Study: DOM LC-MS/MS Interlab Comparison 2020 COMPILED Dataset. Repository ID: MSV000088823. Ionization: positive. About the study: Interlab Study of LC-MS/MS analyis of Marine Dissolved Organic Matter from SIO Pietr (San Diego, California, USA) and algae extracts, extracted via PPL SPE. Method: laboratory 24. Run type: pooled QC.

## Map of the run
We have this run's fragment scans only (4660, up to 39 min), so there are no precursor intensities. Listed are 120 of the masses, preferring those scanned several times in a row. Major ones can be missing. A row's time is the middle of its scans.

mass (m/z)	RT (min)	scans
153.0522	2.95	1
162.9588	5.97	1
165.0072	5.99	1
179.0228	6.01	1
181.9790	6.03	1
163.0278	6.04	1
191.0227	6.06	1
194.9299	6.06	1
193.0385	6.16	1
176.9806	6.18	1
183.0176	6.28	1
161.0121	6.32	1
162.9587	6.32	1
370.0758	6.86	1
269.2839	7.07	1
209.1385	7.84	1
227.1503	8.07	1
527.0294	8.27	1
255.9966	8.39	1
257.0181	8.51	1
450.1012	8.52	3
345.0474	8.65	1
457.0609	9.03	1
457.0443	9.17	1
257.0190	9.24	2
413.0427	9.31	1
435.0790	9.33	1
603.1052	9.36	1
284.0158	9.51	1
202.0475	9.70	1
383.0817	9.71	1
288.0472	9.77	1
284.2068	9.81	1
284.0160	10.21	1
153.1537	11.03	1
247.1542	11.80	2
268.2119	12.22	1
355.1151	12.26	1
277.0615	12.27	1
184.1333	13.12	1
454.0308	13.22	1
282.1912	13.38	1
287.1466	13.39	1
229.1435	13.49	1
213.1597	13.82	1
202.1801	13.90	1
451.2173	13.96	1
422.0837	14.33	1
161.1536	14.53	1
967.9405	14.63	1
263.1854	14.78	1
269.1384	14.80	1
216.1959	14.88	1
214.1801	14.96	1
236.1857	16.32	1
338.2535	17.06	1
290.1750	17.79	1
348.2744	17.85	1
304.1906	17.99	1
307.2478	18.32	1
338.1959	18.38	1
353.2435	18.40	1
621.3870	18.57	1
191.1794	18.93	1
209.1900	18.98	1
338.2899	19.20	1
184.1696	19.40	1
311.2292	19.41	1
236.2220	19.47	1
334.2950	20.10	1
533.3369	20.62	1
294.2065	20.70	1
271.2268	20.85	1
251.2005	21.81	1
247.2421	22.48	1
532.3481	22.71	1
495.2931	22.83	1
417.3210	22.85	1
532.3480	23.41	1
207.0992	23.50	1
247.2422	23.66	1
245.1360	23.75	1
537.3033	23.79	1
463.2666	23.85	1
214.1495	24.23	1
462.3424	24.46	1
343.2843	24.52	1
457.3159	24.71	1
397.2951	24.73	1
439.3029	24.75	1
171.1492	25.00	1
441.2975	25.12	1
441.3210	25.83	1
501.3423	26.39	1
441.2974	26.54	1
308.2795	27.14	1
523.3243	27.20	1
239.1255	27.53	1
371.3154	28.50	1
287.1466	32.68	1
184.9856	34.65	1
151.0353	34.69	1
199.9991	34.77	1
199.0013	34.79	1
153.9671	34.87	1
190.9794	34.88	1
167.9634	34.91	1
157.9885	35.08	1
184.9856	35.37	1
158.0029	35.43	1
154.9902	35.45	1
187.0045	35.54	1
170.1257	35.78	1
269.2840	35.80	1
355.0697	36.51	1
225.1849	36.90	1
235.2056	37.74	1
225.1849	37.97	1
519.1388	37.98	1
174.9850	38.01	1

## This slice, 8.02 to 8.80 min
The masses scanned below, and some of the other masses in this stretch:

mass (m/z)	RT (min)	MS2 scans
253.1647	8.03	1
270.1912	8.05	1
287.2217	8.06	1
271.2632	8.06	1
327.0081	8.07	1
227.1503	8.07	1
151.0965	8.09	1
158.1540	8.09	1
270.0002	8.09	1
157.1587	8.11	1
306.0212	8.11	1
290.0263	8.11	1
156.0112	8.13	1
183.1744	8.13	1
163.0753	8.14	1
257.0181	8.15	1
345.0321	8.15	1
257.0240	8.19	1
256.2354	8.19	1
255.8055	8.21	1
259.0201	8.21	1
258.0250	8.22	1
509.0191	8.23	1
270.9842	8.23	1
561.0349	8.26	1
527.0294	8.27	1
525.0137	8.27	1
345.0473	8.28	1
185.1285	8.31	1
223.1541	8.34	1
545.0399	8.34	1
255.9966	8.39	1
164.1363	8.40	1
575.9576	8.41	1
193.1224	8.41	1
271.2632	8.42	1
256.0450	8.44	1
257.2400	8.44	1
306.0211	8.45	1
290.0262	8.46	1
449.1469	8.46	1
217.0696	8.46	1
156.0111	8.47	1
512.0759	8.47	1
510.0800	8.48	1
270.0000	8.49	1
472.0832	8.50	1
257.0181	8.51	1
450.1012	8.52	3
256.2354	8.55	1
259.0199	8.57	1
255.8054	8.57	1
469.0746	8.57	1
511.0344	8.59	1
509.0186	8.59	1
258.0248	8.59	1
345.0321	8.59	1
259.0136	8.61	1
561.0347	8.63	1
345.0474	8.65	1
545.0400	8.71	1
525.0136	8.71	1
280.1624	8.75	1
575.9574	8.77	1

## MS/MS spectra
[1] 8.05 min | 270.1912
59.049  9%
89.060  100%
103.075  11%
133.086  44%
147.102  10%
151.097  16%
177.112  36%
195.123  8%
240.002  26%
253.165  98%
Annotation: Ion C11H28NO6+, likely [M+NH4]+ of C11H24O6; structure open. Estimated probability 0.96. Likely class: Organooxygen compounds.
Chance of each structure for C11H24O6 [M+NH4]+:
  CC(CO)OCCOCCOCCOCCO (in silico): 0.10
  CC(O)COCCOCCOCCOCCO: 0.10
  2,5,8,11,14-Pentaoxahexadecan-16-ol, COCCOCCOCCOCCOCCO: 0.07
  none of these: 0.73
Peak formulas, by exact mass:
  59.049 = C3H7O+
  89.060 = C4H9O2+
  103.075 = C5H11O2+
  133.086 = C6H13O3+
  147.102 = C7H15O3+
  151.097 = C6H15O4+
  177.112 = C8H17O4+
  195.123 = C8H19O5+ (loss of C3H9NO)
  253.165 = C11H25O6+ (loss of NH3)

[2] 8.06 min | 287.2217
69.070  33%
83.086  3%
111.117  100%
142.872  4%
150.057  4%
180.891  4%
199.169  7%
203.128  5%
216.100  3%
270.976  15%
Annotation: [M+H]+ of C16H30O4; probably 2,2,4-Trimethyl-1,3-pentadienol diisobutyrate, CC(C)C(=O)OCC(C)(C)C(OC(=O)C(C)C)C(C)C or a near isomer. Estimated probability 0.72. Likely class: Carboxylic acids and derivatives.
Chance of each structure for C16H30O4 [M+H]+:
  2,2,4-Trimethyl-1,3-pentadienol diisobutyrate, CC(C)C(=O)OCC(C)(C)C(OC(=O)C(C)C)C(C)C: 0.45
  none of these: 0.55
Peak formulas, by exact mass:
  69.070 = C5H9+
  111.117 = C8H15+
  199.169 = C12H23O2+ (loss of C4H8O2)
  203.128 = C10H19O4+ (loss of C6H12)

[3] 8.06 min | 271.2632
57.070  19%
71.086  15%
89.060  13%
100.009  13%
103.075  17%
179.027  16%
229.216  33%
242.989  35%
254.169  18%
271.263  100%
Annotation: Ion C17H35O2+, likely [M+H]+ of C17H34O2; structure open. Estimated probability 0.87. Likely class: Fatty Acyls.
Chance of each structure for C17H34O2 [M+H]+:
  Propyl tetradecanoate, CCCCCCCCCCCCCC(=O)OCCC: 0.05
  Isopropyl myristate, CCCCCCCCCCCCCC(=O)OC(C)C: 0.04
  none of these: 0.91
Peak formulas, by exact mass:
  57.070 = C4H9+
  71.086 = C5H11+
  103.075 = C5H11O2+
  229.216 = C14H29O2+ (loss of C3H6)
  271.263 = C17H35O2+ (precursor)

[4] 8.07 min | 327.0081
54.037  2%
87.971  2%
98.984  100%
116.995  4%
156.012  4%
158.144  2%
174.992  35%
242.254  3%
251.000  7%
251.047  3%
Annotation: Ion formula probably C9H19Cl3O4P+. Estimated probability 0.88. Likely class: Organic phosphoric acids and derivatives.

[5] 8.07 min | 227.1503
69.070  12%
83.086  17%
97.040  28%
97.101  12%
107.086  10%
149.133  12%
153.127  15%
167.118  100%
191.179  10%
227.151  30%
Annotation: Ion formula probably C10H19N4O2+. This spectrum alone may not be enough to confirm it. Estimated probability 0.83.
Chance of each structure for C10H18N4O2 [M+H]+:
  CCCCCC1NC(=O)NC2NC(=O)NC12 (in silico): 0.11
  CCCCCC12NC(=O)NC1(C)NC(=O)N2: 0.03
  none of these: 0.86
Peak formulas, by exact mass:
  69.070 = C5H9+
  83.086 = C6H11+
  97.040 = C4H5N2O+
  97.101 = C7H13+
  107.086 = C8H11+
  167.118 = C9H15N2O+ (loss of CH4N2O)
  227.151 = C10H19N4O2+ (precursor)

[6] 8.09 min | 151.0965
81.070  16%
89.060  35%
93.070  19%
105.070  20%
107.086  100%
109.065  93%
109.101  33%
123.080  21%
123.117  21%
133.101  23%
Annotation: Ion C6H15O4+, likely [M+H]+ of C6H14O4; structure open. Some main peaks are unassigned, so the spectrum may be mixed.

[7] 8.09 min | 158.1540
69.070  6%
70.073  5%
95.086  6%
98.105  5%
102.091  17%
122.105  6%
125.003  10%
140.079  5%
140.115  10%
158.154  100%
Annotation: Composition C9H20NO+; not identified further.

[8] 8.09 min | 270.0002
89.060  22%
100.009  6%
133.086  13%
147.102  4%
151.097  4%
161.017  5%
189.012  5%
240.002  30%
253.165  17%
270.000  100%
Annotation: By mass alone: 89.060 C4H9O2+. Possible markers: 89.060 (polyethylene glycol unit).

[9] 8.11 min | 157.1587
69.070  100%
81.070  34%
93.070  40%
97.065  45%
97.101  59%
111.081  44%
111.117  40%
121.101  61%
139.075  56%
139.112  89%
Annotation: Ion C10H21O+, likely [M+H]+ of C10H20O; structure open.

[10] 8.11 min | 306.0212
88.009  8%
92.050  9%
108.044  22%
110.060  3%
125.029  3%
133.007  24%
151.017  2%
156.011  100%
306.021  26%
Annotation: Ranked ion formulas (unconfirmed): C9H12N3O5S2+, score 0.87. The first would be C9H11N3O5S2 as [M+H]+. Under C9H12N3O5S2+: assigned ions: 156.011 C6H6NO2S+, 133.007 C3H5N2O2S+, 108.044 C6H6NO+, 92.050 C6H6N+.

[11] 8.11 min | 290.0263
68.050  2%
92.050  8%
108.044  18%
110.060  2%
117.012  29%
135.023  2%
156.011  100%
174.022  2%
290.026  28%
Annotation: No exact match. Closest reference: Sulfathiazole, Nc1ccc(S(=O)(=O)Nc2nccs2)cc1 ([M+H]+ 256.0209), shifted by +34.0055 (+H2O2). (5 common, 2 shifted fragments) That gives C9H11N3O4S2 ([M+H]+). Most simply two hydroxyls across a double bond, position undetermined. Treat the relationship as a lead only.
Peak formulas, by exact mass:
  68.050 = C4H6N+
  92.050 = C6H6N+
  108.044 = C6H6NO+
  110.060 = C6H8NO+
  135.023 = C3H7N2O2S+
  156.011 = C6H6NO2S+
  174.022 = C6H8NO3S+
  290.026 = C9H12N3O4S2+ (precursor)

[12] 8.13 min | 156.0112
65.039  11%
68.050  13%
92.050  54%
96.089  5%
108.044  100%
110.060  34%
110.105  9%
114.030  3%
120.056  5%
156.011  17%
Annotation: C6H7NO3S, seen as [M+H-H2O]+; assigned to Sulfanilic acid, Nc1ccc(S(=O)(=O)O)cc1. Estimated probability 0.97. Likely class: Benzene and substituted derivatives.
Chance of each structure for C6H7NO3S [M+H-H2O]+:
  Sulfanilic acid, Nc1ccc(S(=O)(=O)O)cc1: 0.97
  none of these: 0.03
Peak formulas, by exact mass:
  65.039 = C5H5+ (loss of CHNO2S)
  68.050 = C4H6N+ (loss of C2O2S)
  92.050 = C6H6N+ from *c1ccc(N)cc1
  108.044 = C6H6NO+ (loss of OS)
  156.011 = C6H6NO2S+ (precursor)

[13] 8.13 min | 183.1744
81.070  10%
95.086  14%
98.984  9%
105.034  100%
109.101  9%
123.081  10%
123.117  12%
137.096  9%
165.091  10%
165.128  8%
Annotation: Ion C12H23O+, likely [M+H]+ of C12H22O; structure open. Some main peaks are unassigned, so the spectrum may be mixed.

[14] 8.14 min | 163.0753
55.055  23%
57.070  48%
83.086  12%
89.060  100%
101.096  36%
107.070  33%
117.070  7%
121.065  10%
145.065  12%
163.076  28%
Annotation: Composition C10H11O2+; not identified further.

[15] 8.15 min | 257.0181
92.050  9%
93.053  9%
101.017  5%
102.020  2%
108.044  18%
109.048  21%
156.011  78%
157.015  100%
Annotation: Unknown.

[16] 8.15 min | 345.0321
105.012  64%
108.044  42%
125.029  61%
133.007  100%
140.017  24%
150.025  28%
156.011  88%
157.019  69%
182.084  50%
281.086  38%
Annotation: By mass alone: 108.044 C6H6NO+. Ranked ion formulas (unconfirmed): C11H13N4O5S2+, score 0.47.

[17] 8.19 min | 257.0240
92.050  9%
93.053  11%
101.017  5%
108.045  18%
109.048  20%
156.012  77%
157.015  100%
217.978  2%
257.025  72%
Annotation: By mass alone: 108.045 C6H6NO+, 92.050 C6H6N+.

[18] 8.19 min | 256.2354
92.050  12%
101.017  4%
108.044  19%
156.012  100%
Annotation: No annotation.

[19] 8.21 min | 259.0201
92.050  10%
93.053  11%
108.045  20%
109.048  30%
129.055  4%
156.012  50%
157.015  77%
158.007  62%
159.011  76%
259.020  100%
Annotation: Unassigned.

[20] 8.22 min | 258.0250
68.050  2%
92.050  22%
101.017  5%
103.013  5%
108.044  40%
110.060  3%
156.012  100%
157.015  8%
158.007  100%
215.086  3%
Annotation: No annotation.

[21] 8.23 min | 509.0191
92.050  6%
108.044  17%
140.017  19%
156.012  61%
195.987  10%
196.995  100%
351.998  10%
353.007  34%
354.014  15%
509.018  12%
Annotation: By mass alone: 108.044 C6H6NO+, 92.050 C6H6N+.

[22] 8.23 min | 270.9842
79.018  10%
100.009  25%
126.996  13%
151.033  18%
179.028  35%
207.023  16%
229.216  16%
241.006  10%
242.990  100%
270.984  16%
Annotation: Ion formula probably C9H7N2O4S2+. Estimated probability 0.67.
Peak formulas, by exact mass:
  79.018 = C5H3O+
  126.996 = C4H3N2OS+
  151.033 = C7H7N2S+
  179.028 = C8H7N2OS+ (loss of CO3S)
  207.023 = C9H7N2O2S+ (loss of O2S)
  242.990 = C8H7N2O3S2+ (loss of CO)
  270.984 = C9H7N2O4S2+ (precursor)

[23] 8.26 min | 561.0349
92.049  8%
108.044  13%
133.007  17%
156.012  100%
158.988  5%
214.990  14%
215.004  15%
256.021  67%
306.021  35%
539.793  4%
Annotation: By mass alone: 108.044 C6H6NO+, 92.049 C6H6N+.

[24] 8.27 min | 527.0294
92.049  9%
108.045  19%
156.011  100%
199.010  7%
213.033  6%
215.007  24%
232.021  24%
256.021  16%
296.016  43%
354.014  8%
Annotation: By mass alone: 108.045 C6H6NO+, 92.049 C6H6N+.

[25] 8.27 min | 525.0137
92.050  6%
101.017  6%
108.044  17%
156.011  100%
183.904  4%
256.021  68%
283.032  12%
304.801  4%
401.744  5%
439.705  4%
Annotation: By mass alone: 108.044 C6H6NO+, 92.050 C6H6N+.

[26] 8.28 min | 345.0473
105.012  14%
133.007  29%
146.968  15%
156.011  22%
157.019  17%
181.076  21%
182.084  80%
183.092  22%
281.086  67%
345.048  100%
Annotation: Ion C15H13N4O2S2+, likely [M+H]+ of C15H12N4O2S2; structure open. Estimated probability 0.96.
Peak formulas, by exact mass:
  105.012 = C2H5N2OS+
  133.007 = C3H5N2O2S+
  146.968 = C3H3N2OS2+
  156.011 = C6H6NO2S+
  157.019 = C6H7NO2S+•
  182.084 = C12H10N2+•
  183.092 = C12H11N2+
  281.086 = C15H13N4S+ (loss of O2S)
  345.048 = C15H13N4O2S2+ (precursor)

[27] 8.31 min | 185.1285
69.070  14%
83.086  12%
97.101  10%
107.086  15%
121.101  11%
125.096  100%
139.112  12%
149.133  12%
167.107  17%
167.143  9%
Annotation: Ion C9H17N2O2+, likely [M+H]+ of C9H16N2O2; structure open. Estimated probability 0.77.
Peak formulas, by exact mass:
  69.070 = C5H9+
  83.086 = C6H11+
  97.101 = C7H13+ (loss of C2H4N2O2)
  107.086 = C8H11+ (loss of CH6N2O2)
  125.096 = C8H13O+ (loss of CH4N2O)

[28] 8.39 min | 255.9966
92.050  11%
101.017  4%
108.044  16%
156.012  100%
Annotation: No annotation.

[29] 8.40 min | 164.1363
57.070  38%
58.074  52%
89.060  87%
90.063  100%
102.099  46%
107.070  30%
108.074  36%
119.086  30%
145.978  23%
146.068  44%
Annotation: Mass differences fit C4H8 to 108.074.

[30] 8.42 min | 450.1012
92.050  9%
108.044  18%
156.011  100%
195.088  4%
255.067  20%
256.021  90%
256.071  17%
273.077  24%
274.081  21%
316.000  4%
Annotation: By mass alone: 108.044 C6H6NO+, 92.050 C6H6N+.

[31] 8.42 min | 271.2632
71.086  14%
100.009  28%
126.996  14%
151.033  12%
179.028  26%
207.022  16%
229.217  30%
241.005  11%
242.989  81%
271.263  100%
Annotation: Ion C17H35O2+, likely [M+H]+ of C17H34O2; structure open.

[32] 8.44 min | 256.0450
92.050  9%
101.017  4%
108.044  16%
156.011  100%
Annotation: By mass alone: 108.044 C6H6NO+, 92.050 C6H6N+.

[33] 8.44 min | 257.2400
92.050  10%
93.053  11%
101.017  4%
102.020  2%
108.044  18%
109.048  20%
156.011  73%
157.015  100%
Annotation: Not annotated.

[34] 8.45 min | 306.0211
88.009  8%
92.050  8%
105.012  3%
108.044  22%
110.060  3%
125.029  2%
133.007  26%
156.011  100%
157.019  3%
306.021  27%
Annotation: Ranked ion formulas (unconfirmed): C9H12N3O5S2+, score 0.77. The first would be C9H11N3O5S2 as [M+H]+. Under C9H12N3O5S2+: fragment formulas: 156.011 C6H6NO2S+, 133.007 C3H5N2O2S+, 108.044 C6H6NO+, 92.050 C6H6N+.

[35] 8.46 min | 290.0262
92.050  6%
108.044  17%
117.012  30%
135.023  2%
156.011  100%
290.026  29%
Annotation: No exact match. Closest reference: Sulfathiazole, Nc1ccc(S(=O)(=O)Nc2nccs2)cc1 ([M+H]+ 256.0209), shifted by +34.0055 (+H2O2). (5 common, 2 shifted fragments) Formula C9H11N3O4S2, [M+H]+. Probably two hydroxyls across a double bond; the site is not known. Treat the relationship as a lead only.
Peak formulas, by exact mass:
  92.050 = C6H6N+
  108.044 = C6H6NO+
  135.023 = C3H7N2O2S+
  156.011 = C6H6NO2S+
  290.026 = C9H12N3O4S2+ (precursor)

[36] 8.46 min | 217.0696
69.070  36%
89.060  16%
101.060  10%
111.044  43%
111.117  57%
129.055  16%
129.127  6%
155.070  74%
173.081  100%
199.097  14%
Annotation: Mass differences fit CO2 to 173.081. By mass alone: 173.081 C8H13O4+, 155.070 C8H11O3+, 129.055 C6H9O3+, 111.044 C6H7O2+, 101.060 C5H9O2+, 89.060 C4H9O2+, 69.070 C5H9+. Possible markers: 89.060 (polyethylene glycol unit).

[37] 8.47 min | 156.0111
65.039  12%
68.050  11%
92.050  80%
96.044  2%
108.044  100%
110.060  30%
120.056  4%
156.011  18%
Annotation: C6H7NO3S, seen as [M+H-H2O]+; assigned to Sulfanilic acid, Nc1ccc(S(=O)(=O)O)cc1. Estimated probability 0.99. Likely class: Benzene and substituted derivatives.
Chance of each structure for C6H7NO3S [M+H-H2O]+:
  Sulfanilic acid, Nc1ccc(S(=O)(=O)O)cc1: 0.99
  none of these: 0.01
Peak formulas, by exact mass:
  65.039 = C5H5+ (loss of CHNO2S)
  68.050 = C4H6N+ (loss of C2O2S)
  92.050 = C6H6N+ from *c1ccc(N)cc1
  108.044 = C6H6NO+ (loss of OS)
  156.011 = C6H6NO2S+ (precursor)

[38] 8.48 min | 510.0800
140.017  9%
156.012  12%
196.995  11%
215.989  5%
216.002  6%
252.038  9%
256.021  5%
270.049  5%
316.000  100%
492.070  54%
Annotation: Formula only (level 4): ion C19H15F3N7O5S+; adduct uncertain.
Peak formulas, by exact mass:
  140.017 = C6H6NOS+
  316.000 = C11H5F3N3O3S+
  492.070 = C19H13F3N7O4S+ (loss of H2O)

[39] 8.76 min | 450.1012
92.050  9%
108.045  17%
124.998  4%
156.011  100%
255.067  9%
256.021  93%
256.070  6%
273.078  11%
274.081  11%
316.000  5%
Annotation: By mass alone: 108.045 C6H6NO+, 92.050 C6H6N+.

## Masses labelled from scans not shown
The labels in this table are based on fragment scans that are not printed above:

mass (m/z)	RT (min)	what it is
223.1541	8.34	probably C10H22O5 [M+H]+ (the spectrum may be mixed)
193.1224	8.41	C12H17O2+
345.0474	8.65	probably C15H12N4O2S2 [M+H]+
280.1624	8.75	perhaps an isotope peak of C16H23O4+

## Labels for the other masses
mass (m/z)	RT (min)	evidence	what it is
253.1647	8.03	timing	probably [M+H]+ of the molecule that gives 270.1912 (C11H24O6)
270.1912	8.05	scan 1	probably C11H24O6 [M+NH4]+
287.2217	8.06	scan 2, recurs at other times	likely 2,2,4-Trimethyl-1,3-pentadienol diisobutyrate or an isomer, C16H30O4 [M+H]+, usually a lab contaminant (perhaps background, or a peak's tail)
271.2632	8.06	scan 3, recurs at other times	probably C17H34O2 [M+H]+ (perhaps background, or a peak's tail)
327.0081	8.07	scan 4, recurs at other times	tentatively C9H19Cl3O4P+ (perhaps background, or a peak's tail)
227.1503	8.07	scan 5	tentatively C10H19N4O2+
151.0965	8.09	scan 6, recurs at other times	probably C6H14O4 [M+H]+ (the spectrum may be mixed) (perhaps background, or a peak's tail)
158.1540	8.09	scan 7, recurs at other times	probably C9H20NO+ (perhaps background, or a peak's tail)
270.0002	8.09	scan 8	unassigned
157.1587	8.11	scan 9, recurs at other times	probably C10H20O [M+H]+ (perhaps background, or a peak's tail)
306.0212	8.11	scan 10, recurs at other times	unassigned (perhaps background, or a peak's tail)
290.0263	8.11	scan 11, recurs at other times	probably C9H11N3O4S2 [M+H]+ (perhaps background, or a peak's tail)
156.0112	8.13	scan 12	Sulfanilic acid, C6H7NO3S [M+H-H2O]+, usually a lab contaminant
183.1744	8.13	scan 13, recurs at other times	probably C12H22O [M+H]+ (the spectrum may be mixed) (perhaps background, or a peak's tail)
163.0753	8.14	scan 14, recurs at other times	probably C10H11O2+ (perhaps background, or a peak's tail)
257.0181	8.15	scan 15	unassigned
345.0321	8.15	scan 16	unassigned
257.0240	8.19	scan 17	unassigned
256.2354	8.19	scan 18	unassigned
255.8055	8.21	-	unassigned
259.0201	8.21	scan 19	unassigned
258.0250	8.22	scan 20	unassigned
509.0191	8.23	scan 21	unassigned
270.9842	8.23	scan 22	tentatively C9H7N2O4S2+
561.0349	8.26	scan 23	unassigned
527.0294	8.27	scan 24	unassigned
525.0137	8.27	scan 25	unassigned
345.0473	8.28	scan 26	probably C15H12N4O2S2 [M+H]+
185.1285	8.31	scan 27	probably C9H16N2O2 [M+H]+
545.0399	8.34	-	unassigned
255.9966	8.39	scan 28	unassigned
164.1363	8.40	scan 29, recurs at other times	unassigned (perhaps background, or a peak's tail)
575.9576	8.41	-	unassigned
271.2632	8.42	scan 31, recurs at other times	probably C17H34O2 [M+H]+ (perhaps background, or a peak's tail)
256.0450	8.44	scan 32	unassigned
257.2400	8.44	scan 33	unassigned
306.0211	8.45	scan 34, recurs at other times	unassigned (perhaps background, or a peak's tail)
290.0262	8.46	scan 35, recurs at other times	probably C9H11N3O4S2 [M+H]+ (perhaps background, or a peak's tail)
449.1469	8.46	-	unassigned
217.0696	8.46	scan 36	unassigned
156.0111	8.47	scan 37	Sulfanilic acid, C6H7NO3S [M+H-H2O]+, usually a lab contaminant
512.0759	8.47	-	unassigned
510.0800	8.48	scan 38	C19H15F3N7O5S+
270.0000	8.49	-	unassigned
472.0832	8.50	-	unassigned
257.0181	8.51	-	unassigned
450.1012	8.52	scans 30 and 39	unassigned
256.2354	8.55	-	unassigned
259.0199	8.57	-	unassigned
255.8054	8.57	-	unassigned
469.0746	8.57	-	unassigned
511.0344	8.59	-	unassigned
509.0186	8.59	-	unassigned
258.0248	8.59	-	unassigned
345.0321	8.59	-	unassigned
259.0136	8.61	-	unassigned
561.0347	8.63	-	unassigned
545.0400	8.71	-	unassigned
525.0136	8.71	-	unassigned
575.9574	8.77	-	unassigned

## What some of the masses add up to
- At 8.05 min, 2 masses probably come from one molecule, C11H24O6: 270.1912 [M+NH4]+ and 253.1647 [M+H]+.